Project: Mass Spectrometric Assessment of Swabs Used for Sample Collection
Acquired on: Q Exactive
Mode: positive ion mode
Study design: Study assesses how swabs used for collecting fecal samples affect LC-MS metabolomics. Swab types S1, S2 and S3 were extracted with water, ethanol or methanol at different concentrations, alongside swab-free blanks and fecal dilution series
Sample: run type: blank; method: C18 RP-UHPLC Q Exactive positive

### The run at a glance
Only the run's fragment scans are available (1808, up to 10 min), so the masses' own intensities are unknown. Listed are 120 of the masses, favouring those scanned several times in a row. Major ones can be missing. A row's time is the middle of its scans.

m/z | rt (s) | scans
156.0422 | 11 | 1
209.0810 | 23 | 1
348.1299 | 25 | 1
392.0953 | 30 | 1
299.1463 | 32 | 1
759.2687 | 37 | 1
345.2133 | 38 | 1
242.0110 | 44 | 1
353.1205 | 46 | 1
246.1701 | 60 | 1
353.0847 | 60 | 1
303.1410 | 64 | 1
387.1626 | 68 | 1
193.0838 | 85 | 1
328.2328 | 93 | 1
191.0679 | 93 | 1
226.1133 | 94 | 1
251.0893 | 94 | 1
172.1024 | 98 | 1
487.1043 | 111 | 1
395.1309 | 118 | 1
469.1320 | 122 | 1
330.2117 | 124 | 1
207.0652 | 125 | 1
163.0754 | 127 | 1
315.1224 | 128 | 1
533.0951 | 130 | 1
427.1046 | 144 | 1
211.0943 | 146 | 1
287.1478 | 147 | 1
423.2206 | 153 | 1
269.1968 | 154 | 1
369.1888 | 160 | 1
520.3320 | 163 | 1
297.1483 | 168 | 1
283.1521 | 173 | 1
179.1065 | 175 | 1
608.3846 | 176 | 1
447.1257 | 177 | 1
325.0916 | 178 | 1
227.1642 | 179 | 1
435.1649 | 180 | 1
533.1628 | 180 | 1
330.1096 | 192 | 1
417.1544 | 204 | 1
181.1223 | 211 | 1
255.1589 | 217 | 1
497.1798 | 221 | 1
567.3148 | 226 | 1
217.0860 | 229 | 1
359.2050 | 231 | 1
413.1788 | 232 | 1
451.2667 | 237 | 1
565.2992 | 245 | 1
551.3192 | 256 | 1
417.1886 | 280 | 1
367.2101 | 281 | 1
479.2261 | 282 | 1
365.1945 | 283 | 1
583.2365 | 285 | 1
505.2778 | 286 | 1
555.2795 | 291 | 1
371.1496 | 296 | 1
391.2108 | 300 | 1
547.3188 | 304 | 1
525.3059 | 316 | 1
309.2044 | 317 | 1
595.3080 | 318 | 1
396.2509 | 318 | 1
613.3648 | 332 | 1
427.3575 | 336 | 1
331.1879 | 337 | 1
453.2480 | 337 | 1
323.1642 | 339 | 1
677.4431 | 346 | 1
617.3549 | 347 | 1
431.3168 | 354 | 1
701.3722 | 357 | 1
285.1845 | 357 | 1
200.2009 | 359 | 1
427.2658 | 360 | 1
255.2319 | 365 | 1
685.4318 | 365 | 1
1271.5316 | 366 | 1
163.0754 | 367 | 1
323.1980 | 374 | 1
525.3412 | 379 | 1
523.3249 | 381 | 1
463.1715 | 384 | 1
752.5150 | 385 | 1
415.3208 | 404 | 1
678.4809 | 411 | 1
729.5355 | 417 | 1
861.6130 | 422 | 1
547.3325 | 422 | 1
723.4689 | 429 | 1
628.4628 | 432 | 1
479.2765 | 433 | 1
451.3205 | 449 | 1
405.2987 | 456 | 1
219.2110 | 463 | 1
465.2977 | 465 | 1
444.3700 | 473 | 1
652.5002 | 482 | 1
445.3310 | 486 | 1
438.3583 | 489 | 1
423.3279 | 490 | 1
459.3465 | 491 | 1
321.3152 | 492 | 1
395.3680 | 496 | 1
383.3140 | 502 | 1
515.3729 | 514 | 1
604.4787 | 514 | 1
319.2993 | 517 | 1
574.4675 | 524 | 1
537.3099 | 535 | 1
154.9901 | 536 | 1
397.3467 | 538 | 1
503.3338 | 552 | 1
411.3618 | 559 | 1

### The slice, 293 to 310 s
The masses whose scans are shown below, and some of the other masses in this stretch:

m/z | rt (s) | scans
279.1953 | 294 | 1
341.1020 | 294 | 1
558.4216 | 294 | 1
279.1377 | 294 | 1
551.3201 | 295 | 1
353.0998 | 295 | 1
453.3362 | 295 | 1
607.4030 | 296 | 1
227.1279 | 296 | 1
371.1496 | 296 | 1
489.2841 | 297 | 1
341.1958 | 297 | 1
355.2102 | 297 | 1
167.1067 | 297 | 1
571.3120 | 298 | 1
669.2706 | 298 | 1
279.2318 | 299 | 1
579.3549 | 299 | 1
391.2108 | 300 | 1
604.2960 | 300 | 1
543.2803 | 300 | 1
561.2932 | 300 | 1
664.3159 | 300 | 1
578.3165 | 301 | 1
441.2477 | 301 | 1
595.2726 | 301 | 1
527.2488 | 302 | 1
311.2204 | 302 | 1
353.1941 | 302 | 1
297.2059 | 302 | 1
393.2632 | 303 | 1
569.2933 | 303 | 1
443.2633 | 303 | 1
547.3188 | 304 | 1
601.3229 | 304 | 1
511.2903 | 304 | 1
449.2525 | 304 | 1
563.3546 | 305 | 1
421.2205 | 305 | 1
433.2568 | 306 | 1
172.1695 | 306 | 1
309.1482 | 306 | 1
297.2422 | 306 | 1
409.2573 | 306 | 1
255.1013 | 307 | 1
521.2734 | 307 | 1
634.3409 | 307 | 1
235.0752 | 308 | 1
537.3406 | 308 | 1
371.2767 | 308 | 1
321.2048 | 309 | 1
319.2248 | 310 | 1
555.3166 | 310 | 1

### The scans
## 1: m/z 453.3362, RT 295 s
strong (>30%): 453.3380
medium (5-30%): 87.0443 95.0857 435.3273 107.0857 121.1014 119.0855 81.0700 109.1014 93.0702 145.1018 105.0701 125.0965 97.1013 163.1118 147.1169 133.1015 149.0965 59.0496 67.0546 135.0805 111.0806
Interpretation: The ion is C30H45O3+. Confidence 1.00.
Peaks: m/z 59.0496 C3H7O+ | m/z 67.0546 C5H7+ | m/z 81.0700 C6H9+ | m/z 87.0443 C4H7O2+ | m/z 93.0702 C7H9+ | m/z 95.0857 C7H11+ | m/z 97.1013 C7H13+ | m/z 105.0701 C8H9+ | m/z 107.0857 C8H11+ | m/z 109.1014 C8H13+ | m/z 111.0806 C7H11O+ | m/z 119.0855 C9H11+ | m/z 133.1015 C10H13+ | m/z 135.0805 C9H11O+ | m/z 145.1018 C11H13+ | m/z 147.1169 C11H15+ | m/z 149.0965 C10H13O+ | m/z 163.1118 C11H15O+ | m/z 435.3273 C30H43O2+ | m/z 453.3380 precursor

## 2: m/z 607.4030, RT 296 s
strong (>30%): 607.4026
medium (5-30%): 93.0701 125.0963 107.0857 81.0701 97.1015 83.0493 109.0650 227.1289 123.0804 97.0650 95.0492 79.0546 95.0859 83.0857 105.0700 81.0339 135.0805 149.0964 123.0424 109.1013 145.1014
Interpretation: C29H60NaO11+; most likely C29H60O11 as [M+Na]+. No structure assigned. This ion alone may not settle the call. Confidence 0.76.
Peaks: m/z 79.0546 C6H7+ | m/z 81.0339 C5H5O+ | m/z 81.0701 C6H9+ | m/z 83.0493 C5H7O+ | m/z 83.0857 C6H11+ | m/z 93.0701 C7H9+ | m/z 95.0492 C6H7O+ | m/z 95.0859 C7H11+ | m/z 97.0650 C6H9O+ | m/z 97.1015 C7H13+ | m/z 105.0700 C8H9+ | m/z 107.0857 C8H11+ | m/z 109.0650 C7H9O+ | m/z 109.1013 C8H13+ | m/z 123.0804 C8H11O+ | m/z 135.0805 C9H11O+ | m/z 145.1014 C11H13+ | m/z 149.0964 C10H13O+ | m/z 227.1289 C12H19O4+ | m/z 607.4026 precursor

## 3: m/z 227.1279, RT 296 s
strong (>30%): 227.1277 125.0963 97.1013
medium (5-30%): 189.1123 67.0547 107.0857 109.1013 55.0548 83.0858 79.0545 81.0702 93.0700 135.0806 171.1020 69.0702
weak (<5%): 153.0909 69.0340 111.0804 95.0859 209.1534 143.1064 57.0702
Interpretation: The ion is C12H19O4+. Confidence 1.00.
Peaks: m/z 55.0548 C4H7+ | m/z 57.0702 C4H9+ | m/z 67.0547 C5H7+ | m/z 69.0340 C4H5O+ | m/z 69.0702 C5H9+ | m/z 79.0545 C6H7+ | m/z 81.0702 C6H9+ | m/z 83.0858 C6H11+ | m/z 93.0700 C7H9+ | m/z 95.0859 C7H11+ | m/z 97.1013 C7H13+ | m/z 107.0857 C8H11+ | m/z 109.1013 C8H13+ | m/z 111.0804 C7H11O+ | m/z 135.0806 C9H11O+ | m/z 143.1064 C8H15O2+ | m/z 153.0909 C9H13O2+ | m/z 171.1020 C9H15O3+ | m/z 189.1123 C9H17O4+ | m/z 227.1277 precursor

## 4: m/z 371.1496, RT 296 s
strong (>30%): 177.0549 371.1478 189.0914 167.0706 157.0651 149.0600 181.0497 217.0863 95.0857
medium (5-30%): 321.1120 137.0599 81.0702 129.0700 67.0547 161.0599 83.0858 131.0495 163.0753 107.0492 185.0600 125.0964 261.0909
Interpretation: The ion is C21H23O6+. Confidence 1.00.
Peaks: m/z 67.0547 C5H7+ | m/z 81.0702 C6H9+ | m/z 83.0858 C6H11+ | m/z 95.0857 C7H11+ | m/z 107.0492 C7H7O+ | m/z 129.0700 C10H9+ | m/z 131.0495 C9H7O+ | m/z 137.0599 C8H9O2+ | m/z 149.0600 C9H9O2+ | m/z 157.0651 C11H9O+ | m/z 161.0599 C10H9O2+ | m/z 163.0753 C10H11O2+ | m/z 167.0706 C9H11O3+ | m/z 177.0549 C10H9O3+ | m/z 181.0497 C9H9O4+ | m/z 185.0600 C12H9O2+ | m/z 189.0914 C12H13O2+ | m/z 217.0863 C13H13O3+ | m/z 261.0909 C18H13O2+ | m/z 321.1120 C20H17O4+ | m/z 371.1478 precursor

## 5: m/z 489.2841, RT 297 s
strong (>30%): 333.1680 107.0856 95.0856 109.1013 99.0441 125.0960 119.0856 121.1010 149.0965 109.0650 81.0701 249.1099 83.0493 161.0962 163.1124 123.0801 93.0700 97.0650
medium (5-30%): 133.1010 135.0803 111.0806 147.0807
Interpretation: Formula only (level 4): ion C26H42NaO7+; adduct uncertain.
Peaks: m/z 81.0701 C6H9+ | m/z 83.0493 C5H7O+ | m/z 93.0700 C7H9+ | m/z 95.0856 C7H11+ | m/z 97.0650 C6H9O+ | m/z 99.0441 C5H7O2+ | m/z 107.0856 C8H11+ | m/z 109.0650 C7H9O+ | m/z 109.1013 C8H13+ | m/z 111.0806 C7H11O+ | m/z 119.0856 C9H11+ | m/z 123.0801 C8H11O+ | m/z 133.1010 C10H13+ | m/z 135.0803 C9H11O+ | m/z 147.0807 C10H11O+ | m/z 149.0965 C10H13O+ | m/z 161.0962 C11H13O+ | m/z 163.1124 C11H15O+ | m/z 249.1099 C12H18NaO4+ | m/z 333.1680 C17H26NaO5+

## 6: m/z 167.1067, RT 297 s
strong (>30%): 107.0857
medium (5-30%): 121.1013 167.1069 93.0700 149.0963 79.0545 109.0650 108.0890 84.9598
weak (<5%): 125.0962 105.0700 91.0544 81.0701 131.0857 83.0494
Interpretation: The ion is C10H15O2+. Confidence 1.00.
Peaks: m/z 79.0545 C6H7+ | m/z 93.0700 C7H9+ | m/z 107.0857 C8H11+ | m/z 109.0650 C7H9O+ | m/z 149.0963 C10H13O+ | m/z 167.1069 precursor

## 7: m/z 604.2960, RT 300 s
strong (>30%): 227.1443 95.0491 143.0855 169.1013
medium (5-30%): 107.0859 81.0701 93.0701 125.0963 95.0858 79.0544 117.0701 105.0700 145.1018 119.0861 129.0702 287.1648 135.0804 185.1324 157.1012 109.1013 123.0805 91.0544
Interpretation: C28H46NO13+; most likely C28H42O13 as [M+NH4]+. No structure assigned. Confidence 0.95.
Peaks: m/z 79.0544 C6H7+ | m/z 81.0701 C6H9+ | m/z 91.0544 C7H7+ | m/z 93.0701 C7H9+ | m/z 95.0491 C6H7O+ | m/z 95.0858 C7H11+ | m/z 105.0700 C8H9+ | m/z 107.0859 C8H11+ | m/z 109.1013 C8H13+ | m/z 117.0701 C9H9+ | m/z 119.0861 C9H11+ | m/z 123.0805 C8H11O+ | m/z 129.0702 C10H9+ | m/z 135.0804 C9H11O+ | m/z 143.0855 C11H11+ | m/z 145.1018 C11H13+ | m/z 157.1012 C12H13+ | m/z 169.1013 C13H13+ | m/z 185.1324 C14H17+ | m/z 287.1648 C18H23O3+

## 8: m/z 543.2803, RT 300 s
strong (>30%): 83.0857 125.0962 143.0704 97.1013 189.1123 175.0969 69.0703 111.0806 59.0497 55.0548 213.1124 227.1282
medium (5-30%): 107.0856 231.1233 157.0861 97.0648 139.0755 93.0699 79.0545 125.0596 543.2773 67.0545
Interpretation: Tentative composition C27H43O11+. This ion alone may not settle the call. Confidence 0.63.
Peaks: m/z 55.0548 C4H7+ | m/z 59.0497 C3H7O+ | m/z 67.0545 C5H7+ | m/z 69.0703 C5H9+ | m/z 79.0545 C6H7+ | m/z 83.0857 C6H11+ | m/z 93.0699 C7H9+ | m/z 97.0648 C6H9O+ | m/z 97.1013 C7H13+ | m/z 107.0856 C8H11+ | m/z 111.0806 C7H11O+ | m/z 125.0596 C7H9O2+ | m/z 139.0755 C8H11O2+ | m/z 143.0704 C7H11O3+ | m/z 157.0861 C8H13O3+ | m/z 175.0969 C8H15O4+ | m/z 189.1123 C9H17O4+ | m/z 213.1124 C11H17O4+ | m/z 227.1282 C12H19O4+ | m/z 231.1233 C11H19O5+ | m/z 543.2773 precursor

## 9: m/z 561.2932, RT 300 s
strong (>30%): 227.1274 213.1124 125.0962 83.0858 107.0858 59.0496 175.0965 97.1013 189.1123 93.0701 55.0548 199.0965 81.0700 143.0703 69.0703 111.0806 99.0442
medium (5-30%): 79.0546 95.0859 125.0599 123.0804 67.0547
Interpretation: Fragments with one fitting formula: 143.0703 C7H11O3+, 125.0599 C7H9O2+, 123.0804 C8H11O+, 111.0806 C7H11O+, 107.0858 C8H11+, 99.0442 C5H7O2+, 97.1013 C7H13+, 95.0859 C7H11+, 93.0701 C7H9+, 83.0858 C6H11+, 81.0700 C6H9+, 79.0546 C6H7+, 69.0703 C5H9+, 67.0547 C5H7+, 59.0496 C3H7O+, 55.0548 C4H7+. Candidate ion formulas, none certain: C31H42N2NaO6+ 0.09.

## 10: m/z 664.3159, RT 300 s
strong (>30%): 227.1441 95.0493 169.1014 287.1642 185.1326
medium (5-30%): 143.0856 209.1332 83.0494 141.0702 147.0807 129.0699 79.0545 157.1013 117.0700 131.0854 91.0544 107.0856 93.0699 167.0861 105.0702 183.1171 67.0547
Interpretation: C30H50NO15+; most likely C30H46O15 as [M+NH4]+. No structure assigned. Confidence 0.92.
Peaks: m/z 67.0547 C5H7+ | m/z 79.0545 C6H7+ | m/z 83.0494 C5H7O+ | m/z 91.0544 C7H7+ | m/z 93.0699 C7H9+ | m/z 95.0493 C6H7O+ | m/z 105.0702 C8H9+ | m/z 107.0856 C8H11+ | m/z 117.0700 C9H9+ | m/z 129.0699 C10H9+ | m/z 131.0854 C10H11+ | m/z 141.0702 C11H9+ | m/z 143.0856 C11H11+ | m/z 147.0807 C10H11O+ | m/z 157.1013 C12H13+ | m/z 167.0861 C13H11+ | m/z 169.1014 C13H13+ | m/z 183.1171 C14H15+ | m/z 185.1326 C14H17+ | m/z 209.1332 C16H17+ | m/z 227.1441 C16H19O+ | m/z 287.1642 C18H23O3+

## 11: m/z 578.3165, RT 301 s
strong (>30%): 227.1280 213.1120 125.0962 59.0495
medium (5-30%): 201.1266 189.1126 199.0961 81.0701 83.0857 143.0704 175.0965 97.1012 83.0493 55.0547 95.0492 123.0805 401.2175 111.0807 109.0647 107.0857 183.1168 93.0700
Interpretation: Tentative composition C27H48NO12+.
Peaks: m/z 55.0547 C4H7+ | m/z 59.0495 C3H7O+ | m/z 81.0701 C6H9+ | m/z 83.0493 C5H7O+ | m/z 83.0857 C6H11+ | m/z 93.0700 C7H9+ | m/z 95.0492 C6H7O+ | m/z 97.1012 C7H13+ | m/z 107.0857 C8H11+ | m/z 109.0647 C7H9O+ | m/z 111.0807 C7H11O+ | m/z 123.0805 C8H11O+ | m/z 143.0704 C7H11O3+ | m/z 175.0965 C8H15O4+ | m/z 183.1168 C14H15+ | m/z 189.1126 C9H17O4+ | m/z 199.0961 C10H15O4+ | m/z 201.1266 C14H17O+ | m/z 213.1120 C11H17O4+ | m/z 227.1280 C12H19O4+ | m/z 401.2175 C20H33O8+

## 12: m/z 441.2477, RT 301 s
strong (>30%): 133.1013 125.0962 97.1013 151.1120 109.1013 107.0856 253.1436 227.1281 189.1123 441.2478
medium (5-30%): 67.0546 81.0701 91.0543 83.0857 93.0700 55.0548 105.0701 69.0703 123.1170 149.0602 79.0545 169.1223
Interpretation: Tentative composition C23H37O8+. May be an in-source fragment. Confidence 0.58.
Peaks: m/z 55.0548 C4H7+ | m/z 67.0546 C5H7+ | m/z 69.0703 C5H9+ | m/z 79.0545 C6H7+ | m/z 81.0701 C6H9+ | m/z 83.0857 C6H11+ | m/z 91.0543 C7H7+ | m/z 93.0700 C7H9+ | m/z 97.1013 C7H13+ | m/z 105.0701 C8H9+ | m/z 107.0856 C8H11+ | m/z 109.1013 C8H13+ | m/z 123.1170 C9H15+ | m/z 133.1013 C10H13+ | m/z 149.0602 C9H9O2+ | m/z 151.1120 C10H15O+ | m/z 169.1223 C10H17O2+ | m/z 189.1123 C9H17O4+ | m/z 227.1281 C12H19O4+ | m/z 253.1436 C14H21O4+ | m/z 441.2478 precursor

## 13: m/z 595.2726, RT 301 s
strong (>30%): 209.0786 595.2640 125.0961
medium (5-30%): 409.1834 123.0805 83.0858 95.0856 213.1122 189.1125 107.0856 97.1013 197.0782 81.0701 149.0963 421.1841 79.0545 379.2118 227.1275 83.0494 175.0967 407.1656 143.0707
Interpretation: Fragments with one fitting formula: 149.0963 C10H13O+, 143.0707 C7H11O3+, 123.0805 C8H11O+, 107.0856 C8H11+, 97.1013 C7H13+, 95.0856 C7H11+, 83.0858 C6H11+, 83.0494 C5H7O+, 81.0701 C6H9+, 79.0545 C6H7+. Candidate ion formulas, none certain: C28H44NaO12+ 0.14.

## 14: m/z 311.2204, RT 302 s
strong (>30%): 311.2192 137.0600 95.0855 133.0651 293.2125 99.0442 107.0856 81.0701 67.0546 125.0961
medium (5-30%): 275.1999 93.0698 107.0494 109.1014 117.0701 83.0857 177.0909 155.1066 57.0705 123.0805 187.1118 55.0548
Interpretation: Level 3: related to the [M+H-H2O]+ ion of 8-hydroxy-8-(3-octyloxiran-2-yl)octanoic acid, CCCCCCCCC1OC1C(O)CCCCCCC(=O)O, with +O -H2 (+13.9793 Da). (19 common, 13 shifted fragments) That gives C18H31O4+. The formula is firmer than the structure.
Peaks: m/z 55.0548 C4H7+ | m/z 57.0705 C4H9+ | m/z 67.0546 C5H7+ | m/z 81.0701 C6H9+ | m/z 83.0857 C6H11+ | m/z 93.0698 C7H9+ | m/z 95.0855 C7H11+ | m/z 99.0442 C5H7O2+ | m/z 107.0494 C7H7O+ | m/z 107.0856 C8H11+ | m/z 109.1014 C8H13+ | m/z 123.0805 C8H11O+ | m/z 133.0651 C9H9O+ | m/z 137.0600 C8H9O2+ | m/z 155.1066 C9H15O2+ | m/z 275.1999 C18H27O2+ | m/z 293.2125 C18H29O3+ | m/z 311.2192 precursor

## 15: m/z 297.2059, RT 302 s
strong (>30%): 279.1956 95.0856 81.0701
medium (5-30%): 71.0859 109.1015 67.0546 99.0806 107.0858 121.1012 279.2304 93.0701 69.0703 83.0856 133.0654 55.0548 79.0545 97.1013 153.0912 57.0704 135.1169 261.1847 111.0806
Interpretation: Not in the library, but it fragments like FA 18:3;O offset by +1.9793 = +O -CH2. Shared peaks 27, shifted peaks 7. Likely C17H28O4, observed as [M+H]+. Treat the relationship as a lead only.
Peaks: m/z 55.0548 C4H7+ | m/z 57.0704 C4H9+ | m/z 67.0546 C5H7+ | m/z 69.0703 C5H9+ | m/z 71.0859 C5H11+ | m/z 79.0545 C6H7+ | m/z 81.0701 C6H9+ | m/z 83.0856 C6H11+ | m/z 93.0701 C7H9+ | m/z 95.0856 C7H11+ | m/z 97.1013 C7H13+ | m/z 99.0806 C6H11O+ | m/z 107.0858 C8H11+ | m/z 109.1015 C8H13+ | m/z 111.0806 C7H11O+ | m/z 133.0654 C9H9O+ | m/z 135.1169 C10H15+ | m/z 153.0912 C9H13O2+ | m/z 279.1956 C17H27O3+

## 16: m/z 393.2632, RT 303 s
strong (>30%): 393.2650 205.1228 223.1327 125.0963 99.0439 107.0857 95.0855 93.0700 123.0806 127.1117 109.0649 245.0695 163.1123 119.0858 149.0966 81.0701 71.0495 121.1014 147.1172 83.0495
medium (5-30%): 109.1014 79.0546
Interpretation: The ion is C23H37O5+. Confidence 0.98.
Peaks: m/z 71.0495 C4H7O+ | m/z 79.0546 C6H7+ | m/z 81.0701 C6H9+ | m/z 83.0495 C5H7O+ | m/z 93.0700 C7H9+ | m/z 95.0855 C7H11+ | m/z 99.0439 C5H7O2+ | m/z 107.0857 C8H11+ | m/z 109.0649 C7H9O+ | m/z 109.1014 C8H13+ | m/z 119.0858 C9H11+ | m/z 123.0806 C8H11O+ | m/z 127.1117 C8H15O+ | m/z 147.1172 C11H15+ | m/z 149.0966 C10H13O+ | m/z 163.1123 C11H15O+ | m/z 205.1228 C13H17O2+ | m/z 223.1327 C13H19O3+ | m/z 393.2650 precursor

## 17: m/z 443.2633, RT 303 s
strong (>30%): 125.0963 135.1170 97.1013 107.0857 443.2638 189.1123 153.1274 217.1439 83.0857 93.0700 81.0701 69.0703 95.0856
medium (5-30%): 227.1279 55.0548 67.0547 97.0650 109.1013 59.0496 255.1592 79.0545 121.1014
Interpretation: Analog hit: Sterebin A | CC(=O)C=CC1C(C)(O)C(O)C(O)C2C(C)(C)CCCC21C | [M+H]+ | delta +132.0423 | +C5H8O4. (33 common, 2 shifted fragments) So [M+H]+ of C23H38O8. The scaffold is a hypothesis.
Peaks: m/z 55.0548 C4H7+ | m/z 59.0496 C3H7O+ | m/z 67.0547 C5H7+ | m/z 69.0703 C5H9+ | m/z 79.0545 C6H7+ | m/z 81.0701 C6H9+ | m/z 83.0857 C6H11+ | m/z 93.0700 C7H9+ | m/z 95.0856 C7H11+ | m/z 97.0650 C6H9O+ | m/z 97.1013 C7H13+ | m/z 107.0857 C8H11+ | m/z 109.1013 C8H13+ | m/z 135.1170 C10H15+ | m/z 189.1123 C9H17O4+ | m/z 227.1279 C12H19O4+ | m/z 255.1592 C14H23O4+ | m/z 443.2638 precursor

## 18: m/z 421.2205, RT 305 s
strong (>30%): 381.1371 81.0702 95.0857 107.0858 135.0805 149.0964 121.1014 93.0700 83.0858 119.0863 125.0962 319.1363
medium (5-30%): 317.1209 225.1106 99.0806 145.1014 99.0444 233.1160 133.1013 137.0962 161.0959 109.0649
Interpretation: Fragments with one fitting formula: 149.0964 C10H13O+, 145.1014 C11H13+, 137.0962 C9H13O+, 135.0805 C9H11O+, 133.1013 C10H13+, 119.0863 C9H11+, 109.0649 C7H9O+, 107.0858 C8H11+, 99.0806 C6H11O+, 99.0444 C5H7O2+, 95.0857 C7H11+, 93.0700 C7H9+, 83.0858 C6H11+, 81.0702 C6H9+.

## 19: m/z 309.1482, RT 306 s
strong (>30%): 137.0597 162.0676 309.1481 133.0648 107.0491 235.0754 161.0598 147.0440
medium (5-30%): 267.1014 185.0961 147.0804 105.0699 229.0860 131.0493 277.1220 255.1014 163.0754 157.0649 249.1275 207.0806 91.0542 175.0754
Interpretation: The ion is C20H21O3+. Confidence 0.98.
Peaks: m/z 91.0542 C7H7+ | m/z 105.0699 C8H9+ | m/z 107.0491 C7H7O+ | m/z 131.0493 C9H7O+ | m/z 133.0648 C9H9O+ | m/z 137.0597 C8H9O2+ | m/z 147.0440 C9H7O2+ | m/z 147.0804 C10H11O+ | m/z 157.0649 C11H9O+ | m/z 161.0598 C10H9O2+ | m/z 162.0676 C10H10O2+• | m/z 163.0754 C10H11O2+ | m/z 175.0754 C11H11O2+ | m/z 185.0961 C13H13O+ | m/z 207.0806 C15H11O+ | m/z 229.0860 C14H13O3+ | m/z 235.0754 C16H11O2+ | m/z 249.1275 C18H17O+ | m/z 255.1014 C16H15O3+ | m/z 267.1014 C17H15O3+ | m/z 277.1220 C19H17O2+ | m/z 309.1481 precursor

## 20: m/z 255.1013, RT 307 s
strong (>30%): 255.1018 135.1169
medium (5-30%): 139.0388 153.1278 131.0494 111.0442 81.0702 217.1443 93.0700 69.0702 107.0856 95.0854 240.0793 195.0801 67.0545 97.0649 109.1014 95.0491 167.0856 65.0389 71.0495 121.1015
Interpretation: Tentative composition C16H15O3+. Confidence 0.85.
Peaks: m/z 65.0389 C5H5+ | m/z 67.0545 C5H7+ | m/z 69.0702 C5H9+ | m/z 71.0495 C4H7O+ | m/z 81.0702 C6H9+ | m/z 93.0700 C7H9+ | m/z 95.0491 C6H7O+ | m/z 97.0649 C6H9O+ | m/z 107.0856 C8H11+ | m/z 111.0442 C6H7O2+ | m/z 131.0494 C9H7O+ | m/z 139.0388 C7H7O3+ | m/z 167.0856 C13H11+ | m/z 195.0801 C14H11O+ | m/z 240.0793 C15H12O3+• | m/z 255.1018 precursor

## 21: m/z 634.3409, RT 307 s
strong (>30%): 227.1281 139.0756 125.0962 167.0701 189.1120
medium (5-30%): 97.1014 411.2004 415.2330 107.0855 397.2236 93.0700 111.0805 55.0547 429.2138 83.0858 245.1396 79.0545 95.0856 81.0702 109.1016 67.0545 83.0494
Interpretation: Tentative composition C30H52NO13+. Confidence 0.69.
Peaks: m/z 55.0547 C4H7+ | m/z 67.0545 C5H7+ | m/z 79.0545 C6H7+ | m/z 81.0702 C6H9+ | m/z 83.0494 C5H7O+ | m/z 83.0858 C6H11+ | m/z 93.0700 C7H9+ | m/z 95.0856 C7H11+ | m/z 97.1014 C7H13+ | m/z 107.0855 C8H11+ | m/z 109.1016 C8H13+ | m/z 111.0805 C7H11O+ | m/z 139.0756 C8H11O2+ | m/z 167.0701 C9H11O3+ | m/z 189.1120 C9H17O4+ | m/z 227.1281 C12H19O4+ | m/z 245.1396 C12H21O5+ | m/z 397.2236 C21H33O7+ | m/z 411.2004 C21H31O8+ | m/z 415.2330 C21H35O8+ | m/z 429.2138 C21H33O9+

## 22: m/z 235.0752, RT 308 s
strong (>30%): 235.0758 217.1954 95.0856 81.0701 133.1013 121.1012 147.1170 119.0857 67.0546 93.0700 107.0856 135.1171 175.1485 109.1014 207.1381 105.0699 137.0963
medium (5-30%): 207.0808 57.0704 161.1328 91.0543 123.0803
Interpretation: Losses from the precursor: CO to 207.0808. Fragments with one fitting formula: 137.0963 C9H13O+, 109.1014 C8H13+, 95.0856 C7H11+, 93.0700 C7H9+, 81.0701 C6H9+, 67.0546 C5H7+, 57.0704 C4H9+.

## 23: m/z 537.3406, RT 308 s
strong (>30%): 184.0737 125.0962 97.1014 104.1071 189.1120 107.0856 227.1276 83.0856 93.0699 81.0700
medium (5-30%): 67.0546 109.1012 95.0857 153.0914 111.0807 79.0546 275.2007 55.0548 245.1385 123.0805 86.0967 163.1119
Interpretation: Fragments with one fitting formula: 163.1119 C11H15O+, 153.0914 C9H13O2+, 123.0805 C8H11O+, 111.0807 C7H11O+, 109.1012 C8H13+, 107.0856 C8H11+, 104.1071 C5H14NO+, 97.1014 C7H13+, 95.0857 C7H11+, 93.0699 C7H9+, 86.0967 C5H12N+, 83.0856 C6H11+, 81.0700 C6H9+, 79.0546 C6H7+, 67.0546 C5H7+, 55.0548 C4H7+.

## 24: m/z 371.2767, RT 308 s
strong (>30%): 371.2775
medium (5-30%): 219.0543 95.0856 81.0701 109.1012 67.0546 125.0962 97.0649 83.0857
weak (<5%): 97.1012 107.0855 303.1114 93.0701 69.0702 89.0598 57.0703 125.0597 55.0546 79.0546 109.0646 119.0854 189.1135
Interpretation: Fragments with one fitting formula: 125.0597 C7H9O2+, 119.0854 C9H11+, 109.1012 C8H13+, 109.0646 C7H9O+, 107.0855 C8H11+, 97.1012 C7H13+, 97.0649 C6H9O+, 95.0856 C7H11+, 93.0701 C7H9+, 89.0598 C4H9O2+, 83.0857 C6H11+, 81.0701 C6H9+, 79.0546 C6H7+, 69.0702 C5H9+, 67.0546 C5H7+, 57.0703 C4H9+, 55.0546 C4H7+.

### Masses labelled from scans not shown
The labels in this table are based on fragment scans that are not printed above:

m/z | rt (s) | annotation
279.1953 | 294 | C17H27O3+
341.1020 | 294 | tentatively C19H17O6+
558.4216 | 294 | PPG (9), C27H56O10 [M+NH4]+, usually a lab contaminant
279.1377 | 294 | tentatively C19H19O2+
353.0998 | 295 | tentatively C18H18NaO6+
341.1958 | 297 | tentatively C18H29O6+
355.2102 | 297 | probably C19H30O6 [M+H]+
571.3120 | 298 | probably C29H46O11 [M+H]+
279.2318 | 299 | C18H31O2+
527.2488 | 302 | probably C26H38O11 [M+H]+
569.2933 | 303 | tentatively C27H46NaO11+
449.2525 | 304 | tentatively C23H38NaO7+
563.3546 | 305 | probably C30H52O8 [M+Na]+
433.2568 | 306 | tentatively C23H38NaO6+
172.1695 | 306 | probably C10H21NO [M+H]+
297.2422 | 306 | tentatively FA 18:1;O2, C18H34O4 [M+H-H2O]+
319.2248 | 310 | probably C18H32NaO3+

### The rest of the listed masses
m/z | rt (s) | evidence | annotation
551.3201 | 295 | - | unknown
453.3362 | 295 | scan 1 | C30H45O3+
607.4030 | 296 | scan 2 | probably C29H60O11 [M+Na]+
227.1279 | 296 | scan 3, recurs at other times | C12H19O4+ (perhaps background, or a peak's tail)
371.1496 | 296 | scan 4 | C21H23O6+
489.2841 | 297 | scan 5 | C26H42NaO7+
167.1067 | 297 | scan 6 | C10H15O2+
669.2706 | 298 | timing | probably [M+Na]+ of the molecule that gives 664.3159 (C30H46O15)
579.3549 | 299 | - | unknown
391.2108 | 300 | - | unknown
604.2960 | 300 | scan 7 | probably C28H42O13 [M+NH4]+
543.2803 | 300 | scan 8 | tentatively C27H43O11+
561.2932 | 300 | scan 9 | unknown
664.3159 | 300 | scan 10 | probably C30H46O15 [M+NH4]+
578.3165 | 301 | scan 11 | tentatively C27H48NO12+
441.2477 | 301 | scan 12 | tentatively C23H37O8+
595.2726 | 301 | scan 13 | unknown
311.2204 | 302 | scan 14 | C18H31O4+
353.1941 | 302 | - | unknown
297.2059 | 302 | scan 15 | probably C17H28O4 [M+H]+
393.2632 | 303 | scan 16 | C23H37O5+
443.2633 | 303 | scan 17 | probably C23H38O8 [M+H]+
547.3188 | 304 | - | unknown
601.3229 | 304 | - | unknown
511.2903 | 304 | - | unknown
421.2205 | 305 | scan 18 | unknown
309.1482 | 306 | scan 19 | C20H21O3+
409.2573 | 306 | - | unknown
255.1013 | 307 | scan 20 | tentatively C16H15O3+
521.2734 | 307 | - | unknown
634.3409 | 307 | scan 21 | tentatively C30H52NO13+
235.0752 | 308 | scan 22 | unknown
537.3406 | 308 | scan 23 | unknown
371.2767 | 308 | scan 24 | unknown
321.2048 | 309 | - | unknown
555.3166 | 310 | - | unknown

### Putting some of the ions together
- At 300 s, 2 masses probably come from one molecule, C30H46O15: 664.3159 [M+NH4]+ and 669.2706 [M+Na]+.